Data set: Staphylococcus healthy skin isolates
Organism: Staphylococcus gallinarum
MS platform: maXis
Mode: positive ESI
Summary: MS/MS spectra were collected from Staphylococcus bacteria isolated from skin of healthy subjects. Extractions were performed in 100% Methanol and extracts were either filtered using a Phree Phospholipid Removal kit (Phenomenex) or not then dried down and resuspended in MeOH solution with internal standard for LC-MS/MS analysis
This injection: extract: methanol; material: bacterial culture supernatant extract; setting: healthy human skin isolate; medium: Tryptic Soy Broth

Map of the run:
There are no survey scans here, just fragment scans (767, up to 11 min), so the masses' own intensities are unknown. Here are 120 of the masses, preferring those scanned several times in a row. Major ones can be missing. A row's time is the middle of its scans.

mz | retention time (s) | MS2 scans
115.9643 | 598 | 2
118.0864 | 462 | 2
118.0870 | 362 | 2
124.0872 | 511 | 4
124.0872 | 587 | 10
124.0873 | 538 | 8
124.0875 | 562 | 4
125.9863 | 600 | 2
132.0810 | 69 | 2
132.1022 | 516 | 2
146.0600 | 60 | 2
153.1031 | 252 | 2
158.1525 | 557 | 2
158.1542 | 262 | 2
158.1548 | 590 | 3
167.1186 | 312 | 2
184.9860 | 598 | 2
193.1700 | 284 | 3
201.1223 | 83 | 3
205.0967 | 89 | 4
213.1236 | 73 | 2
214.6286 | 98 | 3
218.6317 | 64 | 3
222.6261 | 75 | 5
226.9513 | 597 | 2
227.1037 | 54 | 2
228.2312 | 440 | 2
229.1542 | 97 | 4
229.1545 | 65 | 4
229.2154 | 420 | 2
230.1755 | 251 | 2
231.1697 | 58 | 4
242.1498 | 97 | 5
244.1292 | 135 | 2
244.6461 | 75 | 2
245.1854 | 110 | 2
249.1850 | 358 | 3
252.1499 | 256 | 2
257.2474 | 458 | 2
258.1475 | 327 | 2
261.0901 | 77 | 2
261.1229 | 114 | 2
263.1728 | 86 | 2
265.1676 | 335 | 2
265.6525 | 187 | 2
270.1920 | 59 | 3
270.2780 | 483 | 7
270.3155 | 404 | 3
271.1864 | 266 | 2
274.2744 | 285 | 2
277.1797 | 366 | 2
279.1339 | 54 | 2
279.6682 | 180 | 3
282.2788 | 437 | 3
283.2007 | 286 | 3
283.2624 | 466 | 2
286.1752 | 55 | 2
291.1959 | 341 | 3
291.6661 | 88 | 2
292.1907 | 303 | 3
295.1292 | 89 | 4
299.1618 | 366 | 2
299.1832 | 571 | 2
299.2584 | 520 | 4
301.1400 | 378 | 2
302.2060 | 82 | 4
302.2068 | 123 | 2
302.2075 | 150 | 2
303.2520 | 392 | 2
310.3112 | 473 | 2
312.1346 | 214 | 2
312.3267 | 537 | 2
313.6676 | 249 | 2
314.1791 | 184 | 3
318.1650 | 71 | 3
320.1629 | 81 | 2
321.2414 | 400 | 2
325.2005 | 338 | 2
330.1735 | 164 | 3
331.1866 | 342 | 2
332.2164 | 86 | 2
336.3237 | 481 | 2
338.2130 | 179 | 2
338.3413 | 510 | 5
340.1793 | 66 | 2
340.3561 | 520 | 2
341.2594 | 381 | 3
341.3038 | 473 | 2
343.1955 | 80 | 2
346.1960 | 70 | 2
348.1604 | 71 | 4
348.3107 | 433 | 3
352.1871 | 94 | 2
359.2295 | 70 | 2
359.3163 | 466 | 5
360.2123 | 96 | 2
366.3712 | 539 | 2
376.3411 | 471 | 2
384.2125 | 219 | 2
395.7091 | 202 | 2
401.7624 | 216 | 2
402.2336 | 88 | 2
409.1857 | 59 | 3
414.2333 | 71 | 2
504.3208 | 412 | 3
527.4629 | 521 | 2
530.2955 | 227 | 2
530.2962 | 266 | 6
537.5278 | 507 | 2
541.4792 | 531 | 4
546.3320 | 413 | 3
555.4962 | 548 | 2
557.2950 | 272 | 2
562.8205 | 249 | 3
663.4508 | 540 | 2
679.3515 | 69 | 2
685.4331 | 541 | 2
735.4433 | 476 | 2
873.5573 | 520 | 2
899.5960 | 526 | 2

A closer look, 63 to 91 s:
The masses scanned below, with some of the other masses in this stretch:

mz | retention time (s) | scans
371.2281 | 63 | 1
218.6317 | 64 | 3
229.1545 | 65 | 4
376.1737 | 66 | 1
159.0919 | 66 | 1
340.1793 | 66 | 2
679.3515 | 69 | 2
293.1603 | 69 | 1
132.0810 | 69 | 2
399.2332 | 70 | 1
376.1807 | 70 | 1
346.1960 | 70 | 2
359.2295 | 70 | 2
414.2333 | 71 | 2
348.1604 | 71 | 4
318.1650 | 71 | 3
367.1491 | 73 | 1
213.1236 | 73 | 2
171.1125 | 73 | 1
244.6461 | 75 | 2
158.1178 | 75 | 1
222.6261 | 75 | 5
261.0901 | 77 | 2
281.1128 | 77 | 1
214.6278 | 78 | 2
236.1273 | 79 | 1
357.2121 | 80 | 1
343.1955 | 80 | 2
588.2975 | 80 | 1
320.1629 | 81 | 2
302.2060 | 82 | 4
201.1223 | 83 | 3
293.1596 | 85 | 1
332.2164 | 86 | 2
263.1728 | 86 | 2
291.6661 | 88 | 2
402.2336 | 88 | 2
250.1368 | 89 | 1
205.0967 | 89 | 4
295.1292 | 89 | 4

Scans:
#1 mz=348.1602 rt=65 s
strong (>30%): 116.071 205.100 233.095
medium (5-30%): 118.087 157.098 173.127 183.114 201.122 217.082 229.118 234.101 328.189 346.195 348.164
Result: Tentative composition C14H26N3O5S+.
Annotated peaks: m/z 233.095 C9H17N2O3S+; m/z 229.118 C10H17N2O4+; m/z 217.082 C8H13N2O5+; m/z 205.100 C8H17N2O2S+; m/z 201.122 C9H17N2O3+; m/z 173.127 C8H17N2O2+; m/z 157.098 C7H13N2O2+; m/z 118.087 C5H12NO2+; m/z 116.071 C5H10NO2+
Structure candidates for C14H25N3O5S [M+H]+, most likely first: Thr-Met-Pro, CSCCC(NC(=O)C(N)C(C)O)C(=O)N1CCCC1C(=O)O, p=0.14; none of these, p=0.86

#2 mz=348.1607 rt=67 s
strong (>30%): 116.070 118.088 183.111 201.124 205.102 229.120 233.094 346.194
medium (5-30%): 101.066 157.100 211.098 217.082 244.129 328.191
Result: C14H26N3O5S+; most likely C14H25N3O5S as [M+H]+. No structure assigned. This scan alone may not settle the call.
Annotated peaks: m/z 244.129 C10H18N3O4+; m/z 217.082 C8H13N2O5+; m/z 205.102 C8H17N2O2S+; m/z 201.124 C9H17N2O3+; m/z 183.111 C9H15N2O2+; m/z 157.100 C12H13+; m/z 116.070 C5H10NO2+
Structure candidates for C14H25N3O5S [M+H]+, most likely first: Thr-Met-Pro, CSCCC(NC(=O)C(N)C(C)O)C(=O)N1CCCC1C(=O)O, p=0.31; none of these, p=0.69

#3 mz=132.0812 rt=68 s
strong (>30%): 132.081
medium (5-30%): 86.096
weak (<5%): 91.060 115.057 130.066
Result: The ion is C9H10N+. This scan alone may not settle the call.

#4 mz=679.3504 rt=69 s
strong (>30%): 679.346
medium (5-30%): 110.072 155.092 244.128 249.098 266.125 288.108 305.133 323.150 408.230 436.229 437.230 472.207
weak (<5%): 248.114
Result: C29H47N10O9+; most likely C29H46N10O9 as [M+H]+. No structure assigned.
Annotated peaks: m/z 679.346 precursor; m/z 155.092 C6H11N4O+; m/z 110.072 C5H8N3+
Structure candidates for C29H46N10O9 [M+H]+, most likely first: CC(C)CC(NC(=O)CNC(=O)C(CCC(N)=O)NC(=O)C(N)Cc1cnc[nH]1)C(=O)N1CCCC1C(=O)NC(CCC(N)=O)C(=O)O, p=0.46; CCC(C)C(NC(=O)CNC(=O)C(CCC(N)=O)NC(=O)C(N)Cc1cnc[nH]1)C(=O)N1CCCC1C(=O)NC(CCC(N)=O)C(=O)O (in silico), p=0.05; none of these, p=0.49

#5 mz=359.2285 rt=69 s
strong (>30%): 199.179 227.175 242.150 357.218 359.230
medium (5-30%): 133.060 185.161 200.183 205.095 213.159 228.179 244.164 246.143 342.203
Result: Neutral losses: NH3 to 342.203. Candidate ion formulas, none certain: C16H31N4O5+ 0.27. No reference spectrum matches.

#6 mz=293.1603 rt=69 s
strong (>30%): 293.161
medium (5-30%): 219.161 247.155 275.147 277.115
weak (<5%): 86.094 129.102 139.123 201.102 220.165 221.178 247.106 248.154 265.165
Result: Tentative composition C14H21N4O3+.
Annotated peaks: m/z 293.161 precursor; m/z 275.147 C14H19N4O2+; m/z 265.165 C13H21N4O2+; m/z 247.155 C13H19N4O+; m/z 247.106 C13H15N2O3+; m/z 221.178 C12H21N4+; m/z 219.161 C12H19N4+; m/z 201.102 C12H13N2O+; m/z 139.123 C8H15N2+; m/z 129.102 C6H13N2O+

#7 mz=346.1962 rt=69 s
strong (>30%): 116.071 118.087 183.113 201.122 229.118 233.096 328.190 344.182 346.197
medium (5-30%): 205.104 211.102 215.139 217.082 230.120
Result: Tentatively Glu-Val-Val, CC(C)C(NC(=O)C(NC(=O)C(N)CCC(=O)O)C(C)C)C(=O)O or a related isomer (C15H27N3O6, [M+H]+).
Annotated peaks: m/z 346.197 precursor; m/z 328.190 C15H26N3O5+; m/z 229.118 C10H17N2O4+; m/z 217.082 C8H13N2O5+; m/z 215.139 C10H19N2O3+; m/z 201.122 C9H17N2O3+; m/z 183.113 C9H15N2O2+; m/z 118.087 C5H12NO2+; m/z 116.071 C5H10NO2+
Structure candidates for C15H27N3O6 [M+H]+, most likely first: Glu-Val-Val, CC(C)C(NC(=O)C(NC(=O)C(N)CCC(=O)O)C(C)C)C(=O)O, p=0.36; none of these, p=0.64

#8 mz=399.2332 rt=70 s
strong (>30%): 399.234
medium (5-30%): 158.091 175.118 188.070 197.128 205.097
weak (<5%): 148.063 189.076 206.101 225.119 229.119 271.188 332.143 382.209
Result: Tentative composition C17H31N6O5+. This spectrum alone may not be enough to confirm it.
Annotated peaks: m/z 399.234 precursor; m/z 382.209 C17H28N5O5+; m/z 229.119 C10H17N2O4+; m/z 225.119 C6H17N4O5+; m/z 205.097 C11H13N2O2+; m/z 197.128 C10H17N2O2+; m/z 188.070 C11H10NO2+; m/z 175.118 C6H15N4O2+

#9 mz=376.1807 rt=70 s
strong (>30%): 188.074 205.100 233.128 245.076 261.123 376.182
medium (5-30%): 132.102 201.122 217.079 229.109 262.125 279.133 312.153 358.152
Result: No formula scored well. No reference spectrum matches.

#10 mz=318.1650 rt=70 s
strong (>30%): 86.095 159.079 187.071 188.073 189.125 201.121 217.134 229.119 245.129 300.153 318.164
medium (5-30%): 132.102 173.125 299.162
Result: Tentative composition C13H24N3O6+. This scan alone may not settle the call.
Annotated peaks: m/z 318.164 precursor; m/z 300.153 C13H22N3O5+; m/z 229.119 C10H17N2O4+; m/z 187.071 C7H11N2O4+; m/z 159.079 C11H11O+; m/z 132.102 C6H14NO2+; m/z 86.095 C5H12N+
Structure candidates for C13H23N3O6 [M+H]+, most likely first: Glu-Gly-Ile, CCC(C)C(NC(=O)CNC(=O)C(N)CCC(=O)O)C(=O)O, p=0.12; Glu-Gly-Leu, CC(C)CC(NC(=O)CNC(=O)C(N)CCC(=O)O)C(=O)O, p=0.04; none of these, p=0.84

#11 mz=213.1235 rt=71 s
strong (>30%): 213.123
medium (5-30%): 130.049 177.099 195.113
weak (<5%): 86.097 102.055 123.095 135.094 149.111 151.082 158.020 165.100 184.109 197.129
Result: The ion is C10H17N2O3+. This scan alone may not settle the call.

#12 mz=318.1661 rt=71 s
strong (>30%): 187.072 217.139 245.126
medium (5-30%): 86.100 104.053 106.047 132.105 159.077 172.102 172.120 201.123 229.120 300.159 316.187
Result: Tentative composition C13H24N3O6+. This scan alone may not settle the call.
Annotated peaks: m/z 201.123 C9H17N2O3+; m/z 187.072 C7H11N2O4+; m/z 159.077 C6H11N2O3+
Structure candidates for C13H23N3O6 [M+H]+, most likely first: Glu-Gly-Ile, CCC(C)C(NC(=O)CNC(=O)C(N)CCC(=O)O)C(=O)O, p=0.12; Glu-Gly-Leu, CC(C)CC(NC(=O)CNC(=O)C(N)CCC(=O)O)C(=O)O, p=0.04; none of these, p=0.84

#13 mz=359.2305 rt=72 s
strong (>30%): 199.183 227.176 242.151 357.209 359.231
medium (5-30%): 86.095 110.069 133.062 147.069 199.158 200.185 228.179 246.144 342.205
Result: Tentative composition C16H31N4O5+. This spectrum alone may not be enough to confirm it.
Annotated peaks: m/z 359.231 precursor; m/z 342.205 C16H28N3O5+; m/z 246.144 C10H20N3O4+; m/z 242.151 C11H20N3O3+; m/z 227.176 C12H23N2O2+; m/z 133.062 C4H9N2O3+; m/z 110.069 C5H8N3+; m/z 86.095 C5H12N+

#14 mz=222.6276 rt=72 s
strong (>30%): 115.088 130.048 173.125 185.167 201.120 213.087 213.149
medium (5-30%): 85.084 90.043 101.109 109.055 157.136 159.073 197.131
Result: No formula scored well. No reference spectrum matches.

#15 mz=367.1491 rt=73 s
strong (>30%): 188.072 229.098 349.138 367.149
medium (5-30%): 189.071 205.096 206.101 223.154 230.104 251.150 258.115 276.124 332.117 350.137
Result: C17H23N2O7+; most likely C17H22N2O7 as [M+H]+. No structure assigned.
Annotated peaks: m/z 367.149 precursor; m/z 349.138 C17H21N2O6+; m/z 276.124 C15H18NO4+; m/z 258.115 C15H16NO3+; m/z 229.098 C13H13N2O2+; m/z 206.101 C8H16NO5+; m/z 205.096 C11H13N2O2+; m/z 189.071 C15H9+; m/z 188.072 C11H10NO2+

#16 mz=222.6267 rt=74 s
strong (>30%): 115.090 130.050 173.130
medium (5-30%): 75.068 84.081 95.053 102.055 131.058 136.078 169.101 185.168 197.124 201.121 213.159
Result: No formula scored well. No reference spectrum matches.

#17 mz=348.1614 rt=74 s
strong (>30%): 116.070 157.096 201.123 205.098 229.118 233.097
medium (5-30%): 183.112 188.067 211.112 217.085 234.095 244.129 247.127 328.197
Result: C14H26N3O5S+; most likely C14H25N3O5S as [M+H]+. No structure assigned. This scan alone may not settle the call.
Annotated peaks: m/z 247.127 C10H19N2O5+; m/z 244.129 C10H18N3O4+; m/z 234.095 C13H16NOS+; m/z 233.097 C9H17N2O3S+; m/z 229.118 C10H17N2O4+; m/z 217.085 C13H13O3+; m/z 211.112 C7H19N2O3S+; m/z 201.123 C9H17N2O3+; m/z 188.067 C6H10N3O4+; m/z 183.112 C9H15N2O2+; m/z 157.096 C7H13N2O2+; m/z 116.070 C5H10NO2+
Structure candidates for C14H25N3O5S [M+H]+, most likely first: Thr-Met-Pro, CSCCC(NC(=O)C(N)C(C)O)C(=O)N1CCCC1C(=O)O, p=0.31; none of these, p=0.69

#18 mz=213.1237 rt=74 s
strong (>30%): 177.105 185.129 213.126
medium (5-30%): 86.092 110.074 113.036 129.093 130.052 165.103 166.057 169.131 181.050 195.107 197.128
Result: Neutral losses: CO to 185.129. Low-mass fragments fit 129.093 C7H13O2+. No formula scored well. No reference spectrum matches.

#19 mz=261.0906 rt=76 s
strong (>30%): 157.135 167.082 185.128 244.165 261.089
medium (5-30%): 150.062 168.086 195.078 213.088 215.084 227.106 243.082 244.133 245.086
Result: Tentative composition C10H17N2O4S+. This scan alone may not settle the call.

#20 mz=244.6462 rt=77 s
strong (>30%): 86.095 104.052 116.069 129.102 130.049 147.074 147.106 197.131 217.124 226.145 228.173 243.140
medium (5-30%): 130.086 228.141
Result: No formula scored well. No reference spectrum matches.

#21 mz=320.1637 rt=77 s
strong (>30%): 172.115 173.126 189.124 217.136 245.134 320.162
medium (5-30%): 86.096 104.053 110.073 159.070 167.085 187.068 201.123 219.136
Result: C13H26N3O4S+; most likely C13H25N3O4S as [M+H]+. No structure assigned. This scan alone may not settle the call.
Annotated peaks: m/z 320.162 precursor; m/z 245.134 C11H21N2O2S+; m/z 201.123 C9H17N2O3+; m/z 189.124 C8H17N2O3+; m/z 172.115 C9H18NS+; m/z 104.053 C4H10NS+; m/z 86.096 C5H12N+
Structure candidates for C13H25N3O4S [M+H]+, most likely first: Met-Leu-Gly, CSCCC(N)C(=O)NC(CC(C)C)C(=O)NCC(=O)O, p=0.09; Met-Ile-Gly, CCC(C)C(NC(=O)C(N)CCSC)C(=O)NCC(=O)O, p=0.09; none of these, p=0.82

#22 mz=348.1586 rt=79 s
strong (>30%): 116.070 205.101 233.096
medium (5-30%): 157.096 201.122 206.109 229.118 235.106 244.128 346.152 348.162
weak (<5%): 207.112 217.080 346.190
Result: C14H26N3O5S+; most likely C14H25N3O5S as [M+H]+. No structure assigned. Likely class: Carboxylic acids and derivatives.
Annotated peaks: m/z 348.162 precursor; m/z 244.128 C10H18N3O4+; m/z 235.106 C12H15N2O3+; m/z 233.096 C9H17N2O3S+; m/z 229.118 C10H17N2O4+; m/z 207.112 C11H15N2O2+; m/z 205.101 C8H17N2O2S+; m/z 201.122 C9H17N2O3+; m/z 157.096 C7H13N2O2+; m/z 116.070 C5H10NO2+
Structure candidates for C14H25N3O5S [M+H]+, most likely first: Thr-Met-Pro, CSCCC(NC(=O)C(N)C(C)O)C(=O)N1CCCC1C(=O)O, p=0.43; none of these, p=0.57

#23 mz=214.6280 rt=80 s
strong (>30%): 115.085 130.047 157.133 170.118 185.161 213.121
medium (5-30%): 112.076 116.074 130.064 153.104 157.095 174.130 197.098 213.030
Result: No formula scored well. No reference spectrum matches.

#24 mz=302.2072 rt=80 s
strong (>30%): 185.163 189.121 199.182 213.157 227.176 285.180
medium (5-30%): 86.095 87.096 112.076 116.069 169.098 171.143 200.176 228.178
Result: Neutral losses: NH3 to 285.180, C2H5NO2 to 227.176. Low-mass fragments fit 116.069 C5H10NO2+, 86.095 C5H12N+. Often a marker: 86.095 (leucine or isoleucine immonium); isomers are possible. No formula scored well. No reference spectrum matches.

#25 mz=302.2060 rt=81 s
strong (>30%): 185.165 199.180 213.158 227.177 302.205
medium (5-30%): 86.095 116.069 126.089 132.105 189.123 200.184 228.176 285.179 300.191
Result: Tentative composition C14H28N3O4+.
Annotated peaks: m/z 302.205 precursor; m/z 285.179 C14H25N2O4+; m/z 227.177 C12H23N2O2+; m/z 213.158 C11H21N2O2+; m/z 199.180 C11H23N2O+; m/z 189.123 C8H17N2O3+; m/z 185.165 C10H21N2O+; m/z 116.069 C5H10NO2+; m/z 86.095 C5H12N+
Structure candidates for C14H27N3O4 [M+H]+, most likely first: CCCCC(NC(=O)C(N)CC(C)C)C(=O)NCC(=O)O, p=0.07; Leu-Ile-Gly, CCC(C)C(NC(=O)C(N)CC(C)C)C(=O)NCC(=O)O, p=0.05; Ile-Leu-Gly, CCC(C)C(N)C(=O)NC(CC(C)C)C(=O)NCC(=O)O, p=0.04; none of these, p=0.84

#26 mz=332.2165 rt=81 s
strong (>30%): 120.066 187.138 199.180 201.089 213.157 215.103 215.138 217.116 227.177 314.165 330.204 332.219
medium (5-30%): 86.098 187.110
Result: Candidate ion formulas, none certain: C15H30N3O5+ 0.27. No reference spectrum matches.

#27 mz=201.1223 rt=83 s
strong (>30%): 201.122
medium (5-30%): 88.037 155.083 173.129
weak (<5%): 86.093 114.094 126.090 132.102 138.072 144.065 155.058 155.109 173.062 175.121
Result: C9H17N2O3+; most likely C9H16N2O3 as [M+H]+. No structure assigned. Likely class: Carboxylic acids and derivatives. This scan alone may not settle the call.
Annotated peaks: m/z 201.122 precursor; m/z 173.129 C8H17N2O2+; m/z 155.083 C7H11N2O2+; m/z 144.065 C6H10NO3+; m/z 132.102 C6H14NO2+; m/z 126.090 C7H12NO+
Structure candidates for C9H16N2O3 [M+H]+, most likely first: CC(C)CC1N=C(O)C(CO)N=C1O, p=0.29; Cyclo-(Ile-Ser), CCC(C)C1NC(=O)C(CO)NC1=O, p=0.14; 1,3-diethyl-6-(hydroxymethyl)piperazine-2,5-dione, CCC1NC(=O)C(CO)N(CC)C1=O, p=0.05; none of these, p=0.52

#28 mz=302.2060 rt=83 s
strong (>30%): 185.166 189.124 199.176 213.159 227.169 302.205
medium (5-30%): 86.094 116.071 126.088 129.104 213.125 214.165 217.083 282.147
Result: Low-mass fragments fit 116.071 C5H10NO2+. No formula scored well. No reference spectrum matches.

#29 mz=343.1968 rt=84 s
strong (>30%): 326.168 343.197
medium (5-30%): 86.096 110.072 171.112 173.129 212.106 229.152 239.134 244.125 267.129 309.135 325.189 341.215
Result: Tentative composition C15H27N4O5+. This scan alone may not settle the call.
Annotated peaks: m/z 343.197 precursor; m/z 326.168 C15H24N3O5+; m/z 325.189 C15H25N4O4+; m/z 239.134 C7H19N4O5+; m/z 229.152 C11H21N2O3+; m/z 212.106 C14H14NO+; m/z 173.129 C8H17N2O2+; m/z 171.112 C8H15N2O2+; m/z 110.072 C5H8N3+; m/z 86.096 C5H12N+

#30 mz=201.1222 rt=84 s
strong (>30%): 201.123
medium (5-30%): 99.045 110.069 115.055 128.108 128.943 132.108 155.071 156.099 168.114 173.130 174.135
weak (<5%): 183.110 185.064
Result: Tentative composition C9H17N2O3+. This scan alone may not settle the call.

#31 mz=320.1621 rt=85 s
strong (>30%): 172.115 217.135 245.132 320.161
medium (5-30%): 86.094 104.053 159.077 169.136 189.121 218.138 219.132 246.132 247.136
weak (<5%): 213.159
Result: C13H26N3O4S+; most likely C13H25N3O4S as [M+H]+. No structure assigned. Likely class: Carboxylic acids and derivatives.
Annotated peaks: m/z 320.161 precursor; m/z 245.132 C11H21N2O2S+; m/z 219.132 C9H19N2O4+; m/z 213.159 C11H21N2O2+; m/z 189.121 C8H17N2O3+; m/z 172.115 C9H18NS+; m/z 159.077 C6H11N2O3+; m/z 104.053 C4H10NS+
Structure candidates for C13H25N3O4S [M+H]+, most likely first: Met-Leu-Gly, CSCCC(N)C(=O)NC(CC(C)C)C(=O)NCC(=O)O, p=0.12; Met-Ile-Gly, CCC(C)C(NC(=O)C(N)CCSC)C(=O)NCC(=O)O, p=0.11; none of these, p=0.77

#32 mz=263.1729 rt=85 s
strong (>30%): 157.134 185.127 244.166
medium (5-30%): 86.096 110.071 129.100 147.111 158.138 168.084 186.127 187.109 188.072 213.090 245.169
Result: Neutral losses: C6H6 to 185.127. Low-mass fragments fit 147.111 C6H15N2O2+, 86.096 C5H12N+. Often a marker: 86.096 (leucine or isoleucine immonium); isomers are possible. No formula scored well. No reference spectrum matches.

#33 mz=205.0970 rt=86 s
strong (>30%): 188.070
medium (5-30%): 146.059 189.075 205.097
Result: [M+H]+ of C11H12N2O2, probably Tryptophan, NC(Cc1c[nH]c2ccccc12)C(=O)O. This scan alone may not settle the call.
Annotated peaks: m/z 205.097 precursor; m/z 188.070 C11H10NO2+; m/z 146.059 C9H8NO+
Structure candidates for C11H12N2O2 [M+H]+, most likely first: Tryptophan, NC(Cc1c[nH]c2ccccc12)C(=O)O, p=0.71; none of these, p=0.29

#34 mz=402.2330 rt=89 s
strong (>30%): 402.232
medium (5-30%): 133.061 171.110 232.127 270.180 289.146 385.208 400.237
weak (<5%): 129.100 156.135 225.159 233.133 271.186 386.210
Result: C17H32N5O6+; most likely C17H31N5O6 as [M+H]+. No structure assigned. Likely class: Polypeptides.
Annotated peaks: m/z 402.232 precursor; m/z 385.208 C17H29N4O6+; m/z 232.127 C9H18N3O4+; m/z 225.159 C12H21N2O2+; m/z 133.061 C4H9N2O3+
Structure candidates for C17H31N5O6 [M+H]+, most likely first: CCC(C)C(N)C(=O)NCC(=O)NC(C(=O)NC(CC(N)=O)C(=O)O)C(C)C (in silico), p=0.07; CC(C)CC(N)C(=O)NCC(=O)NC(C(=O)NC(CC(N)=O)C(=O)O)C(C)C (in silico), p=0.05; none of these, p=0.88

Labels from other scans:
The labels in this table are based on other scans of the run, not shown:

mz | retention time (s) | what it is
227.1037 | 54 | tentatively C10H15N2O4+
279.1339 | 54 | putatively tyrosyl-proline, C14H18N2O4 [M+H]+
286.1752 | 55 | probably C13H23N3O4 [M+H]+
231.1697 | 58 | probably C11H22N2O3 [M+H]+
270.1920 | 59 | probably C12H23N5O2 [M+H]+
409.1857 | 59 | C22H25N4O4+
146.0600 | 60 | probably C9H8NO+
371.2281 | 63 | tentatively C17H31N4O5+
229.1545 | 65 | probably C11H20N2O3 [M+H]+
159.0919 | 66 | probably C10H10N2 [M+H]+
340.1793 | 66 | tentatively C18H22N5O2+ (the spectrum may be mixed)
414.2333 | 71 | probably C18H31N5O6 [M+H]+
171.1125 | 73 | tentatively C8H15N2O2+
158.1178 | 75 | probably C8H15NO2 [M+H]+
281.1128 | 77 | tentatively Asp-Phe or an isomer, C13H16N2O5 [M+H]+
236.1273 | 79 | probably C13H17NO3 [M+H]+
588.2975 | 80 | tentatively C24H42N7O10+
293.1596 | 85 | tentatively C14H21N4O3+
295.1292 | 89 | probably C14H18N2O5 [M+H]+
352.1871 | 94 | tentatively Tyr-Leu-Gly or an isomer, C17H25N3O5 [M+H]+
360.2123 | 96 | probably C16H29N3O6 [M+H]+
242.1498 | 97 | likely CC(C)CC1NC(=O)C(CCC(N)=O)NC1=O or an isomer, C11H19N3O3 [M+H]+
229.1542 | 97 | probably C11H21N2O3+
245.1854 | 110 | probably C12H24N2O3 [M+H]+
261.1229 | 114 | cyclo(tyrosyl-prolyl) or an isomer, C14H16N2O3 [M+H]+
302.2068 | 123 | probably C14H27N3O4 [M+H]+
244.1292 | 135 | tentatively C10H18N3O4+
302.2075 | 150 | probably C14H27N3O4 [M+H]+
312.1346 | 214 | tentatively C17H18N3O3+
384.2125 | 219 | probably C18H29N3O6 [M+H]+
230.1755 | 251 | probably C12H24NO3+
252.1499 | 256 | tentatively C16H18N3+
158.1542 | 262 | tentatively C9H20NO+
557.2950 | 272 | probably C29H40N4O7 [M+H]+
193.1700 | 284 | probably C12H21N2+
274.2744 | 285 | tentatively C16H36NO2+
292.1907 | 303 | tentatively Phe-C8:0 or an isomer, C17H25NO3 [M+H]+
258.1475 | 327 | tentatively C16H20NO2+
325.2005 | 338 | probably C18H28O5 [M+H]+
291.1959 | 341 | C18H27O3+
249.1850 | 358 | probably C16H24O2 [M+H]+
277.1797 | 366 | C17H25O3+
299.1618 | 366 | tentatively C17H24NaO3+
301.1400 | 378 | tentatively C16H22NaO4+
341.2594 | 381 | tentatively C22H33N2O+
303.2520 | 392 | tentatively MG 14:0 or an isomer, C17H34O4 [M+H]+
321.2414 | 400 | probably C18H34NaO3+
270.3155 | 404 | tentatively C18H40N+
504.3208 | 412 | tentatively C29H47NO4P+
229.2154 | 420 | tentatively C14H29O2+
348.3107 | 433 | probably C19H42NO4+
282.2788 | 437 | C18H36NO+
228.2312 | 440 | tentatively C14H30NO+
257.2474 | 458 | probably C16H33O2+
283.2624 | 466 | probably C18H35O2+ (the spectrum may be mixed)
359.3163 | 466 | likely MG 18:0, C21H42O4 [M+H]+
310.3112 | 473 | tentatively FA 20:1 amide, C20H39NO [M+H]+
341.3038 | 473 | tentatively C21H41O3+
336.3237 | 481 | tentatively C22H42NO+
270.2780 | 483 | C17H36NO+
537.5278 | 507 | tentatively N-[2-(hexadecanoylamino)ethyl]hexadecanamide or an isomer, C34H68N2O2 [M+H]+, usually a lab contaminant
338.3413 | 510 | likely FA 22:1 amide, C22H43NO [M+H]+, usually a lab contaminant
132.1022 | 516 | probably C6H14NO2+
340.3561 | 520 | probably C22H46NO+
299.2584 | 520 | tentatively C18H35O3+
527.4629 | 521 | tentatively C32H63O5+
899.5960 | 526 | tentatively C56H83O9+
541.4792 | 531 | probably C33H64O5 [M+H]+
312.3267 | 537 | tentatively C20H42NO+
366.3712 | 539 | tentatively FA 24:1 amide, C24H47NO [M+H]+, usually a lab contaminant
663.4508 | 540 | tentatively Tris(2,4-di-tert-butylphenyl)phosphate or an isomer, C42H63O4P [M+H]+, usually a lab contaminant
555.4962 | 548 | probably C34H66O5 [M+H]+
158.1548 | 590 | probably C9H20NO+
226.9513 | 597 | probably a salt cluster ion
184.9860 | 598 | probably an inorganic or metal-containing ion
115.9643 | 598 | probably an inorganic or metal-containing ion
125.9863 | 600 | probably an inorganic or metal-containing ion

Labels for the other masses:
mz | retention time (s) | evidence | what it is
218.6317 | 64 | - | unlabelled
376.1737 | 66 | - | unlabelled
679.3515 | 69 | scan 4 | probably C29H46N10O9 [M+H]+
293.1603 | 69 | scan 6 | tentatively C14H21N4O3+
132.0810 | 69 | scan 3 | probably C9H10N+
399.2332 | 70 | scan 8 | tentatively C17H31N6O5+
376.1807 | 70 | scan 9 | unlabelled
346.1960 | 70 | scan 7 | tentatively Glu-Val-Val or an isomer, C15H27N3O6 [M+H]+
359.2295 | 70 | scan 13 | tentatively C16H31N4O5+
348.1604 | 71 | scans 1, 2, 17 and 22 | probably C14H25N3O5S [M+H]+
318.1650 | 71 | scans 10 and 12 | tentatively C13H24N3O6+
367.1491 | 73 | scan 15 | probably C17H22N2O7 [M+H]+
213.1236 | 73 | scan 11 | probably C10H17N2O3+
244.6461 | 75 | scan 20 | unlabelled
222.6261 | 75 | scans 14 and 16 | unlabelled
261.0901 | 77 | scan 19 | tentatively C10H17N2O4S+
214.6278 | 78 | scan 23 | unlabelled
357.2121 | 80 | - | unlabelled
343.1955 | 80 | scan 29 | tentatively C15H27N4O5+
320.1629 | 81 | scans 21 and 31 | probably C13H25N3O4S [M+H]+
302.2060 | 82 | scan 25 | tentatively C14H28N3O4+
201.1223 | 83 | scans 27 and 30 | probably C9H16N2O3 [M+H]+
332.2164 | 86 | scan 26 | unlabelled
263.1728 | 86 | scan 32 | unlabelled
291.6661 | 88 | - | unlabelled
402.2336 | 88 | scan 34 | probably C17H31N5O6 [M+H]+
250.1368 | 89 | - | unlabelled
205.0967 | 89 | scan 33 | likely Tryptophan, C11H12N2O2 [M+H]+
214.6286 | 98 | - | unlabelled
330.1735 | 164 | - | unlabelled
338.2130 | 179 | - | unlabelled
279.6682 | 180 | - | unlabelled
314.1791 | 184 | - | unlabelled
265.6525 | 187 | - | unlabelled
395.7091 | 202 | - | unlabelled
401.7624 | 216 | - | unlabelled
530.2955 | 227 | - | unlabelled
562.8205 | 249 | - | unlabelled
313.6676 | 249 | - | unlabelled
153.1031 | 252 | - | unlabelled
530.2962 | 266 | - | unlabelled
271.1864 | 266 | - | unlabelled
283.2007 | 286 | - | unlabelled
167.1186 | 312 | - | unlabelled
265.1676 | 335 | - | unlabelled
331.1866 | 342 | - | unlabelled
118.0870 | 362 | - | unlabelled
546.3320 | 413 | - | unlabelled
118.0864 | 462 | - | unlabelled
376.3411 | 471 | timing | probably [M+NH4]+ of the molecule that gives 359.3163 (likely MG 18:0)
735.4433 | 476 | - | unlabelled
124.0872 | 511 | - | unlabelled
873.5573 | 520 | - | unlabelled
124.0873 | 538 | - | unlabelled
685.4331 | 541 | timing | probably [M+Na]+ of the molecule that gives 663.4508 (tentatively Tris(2,4-di-tert-butylphenyl)phosphate or an isomer), usually a lab contaminant
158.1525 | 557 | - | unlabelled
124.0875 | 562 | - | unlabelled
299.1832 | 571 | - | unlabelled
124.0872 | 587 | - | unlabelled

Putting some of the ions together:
- At 466 s, 2 masses probably come from one molecule, likely MG 18:0 (C21H42O4): 359.3163 [M+H]+ and 376.3411 [M+NH4]+.
- At 540 s, 2 masses probably come from one molecule, tentatively Tris(2,4-di-tert-butylphenyl)phosphate or an isomer (C42H63O4P), usually a lab contaminant: 663.4508 [M+H]+ and 685.4331 [M+Na]+.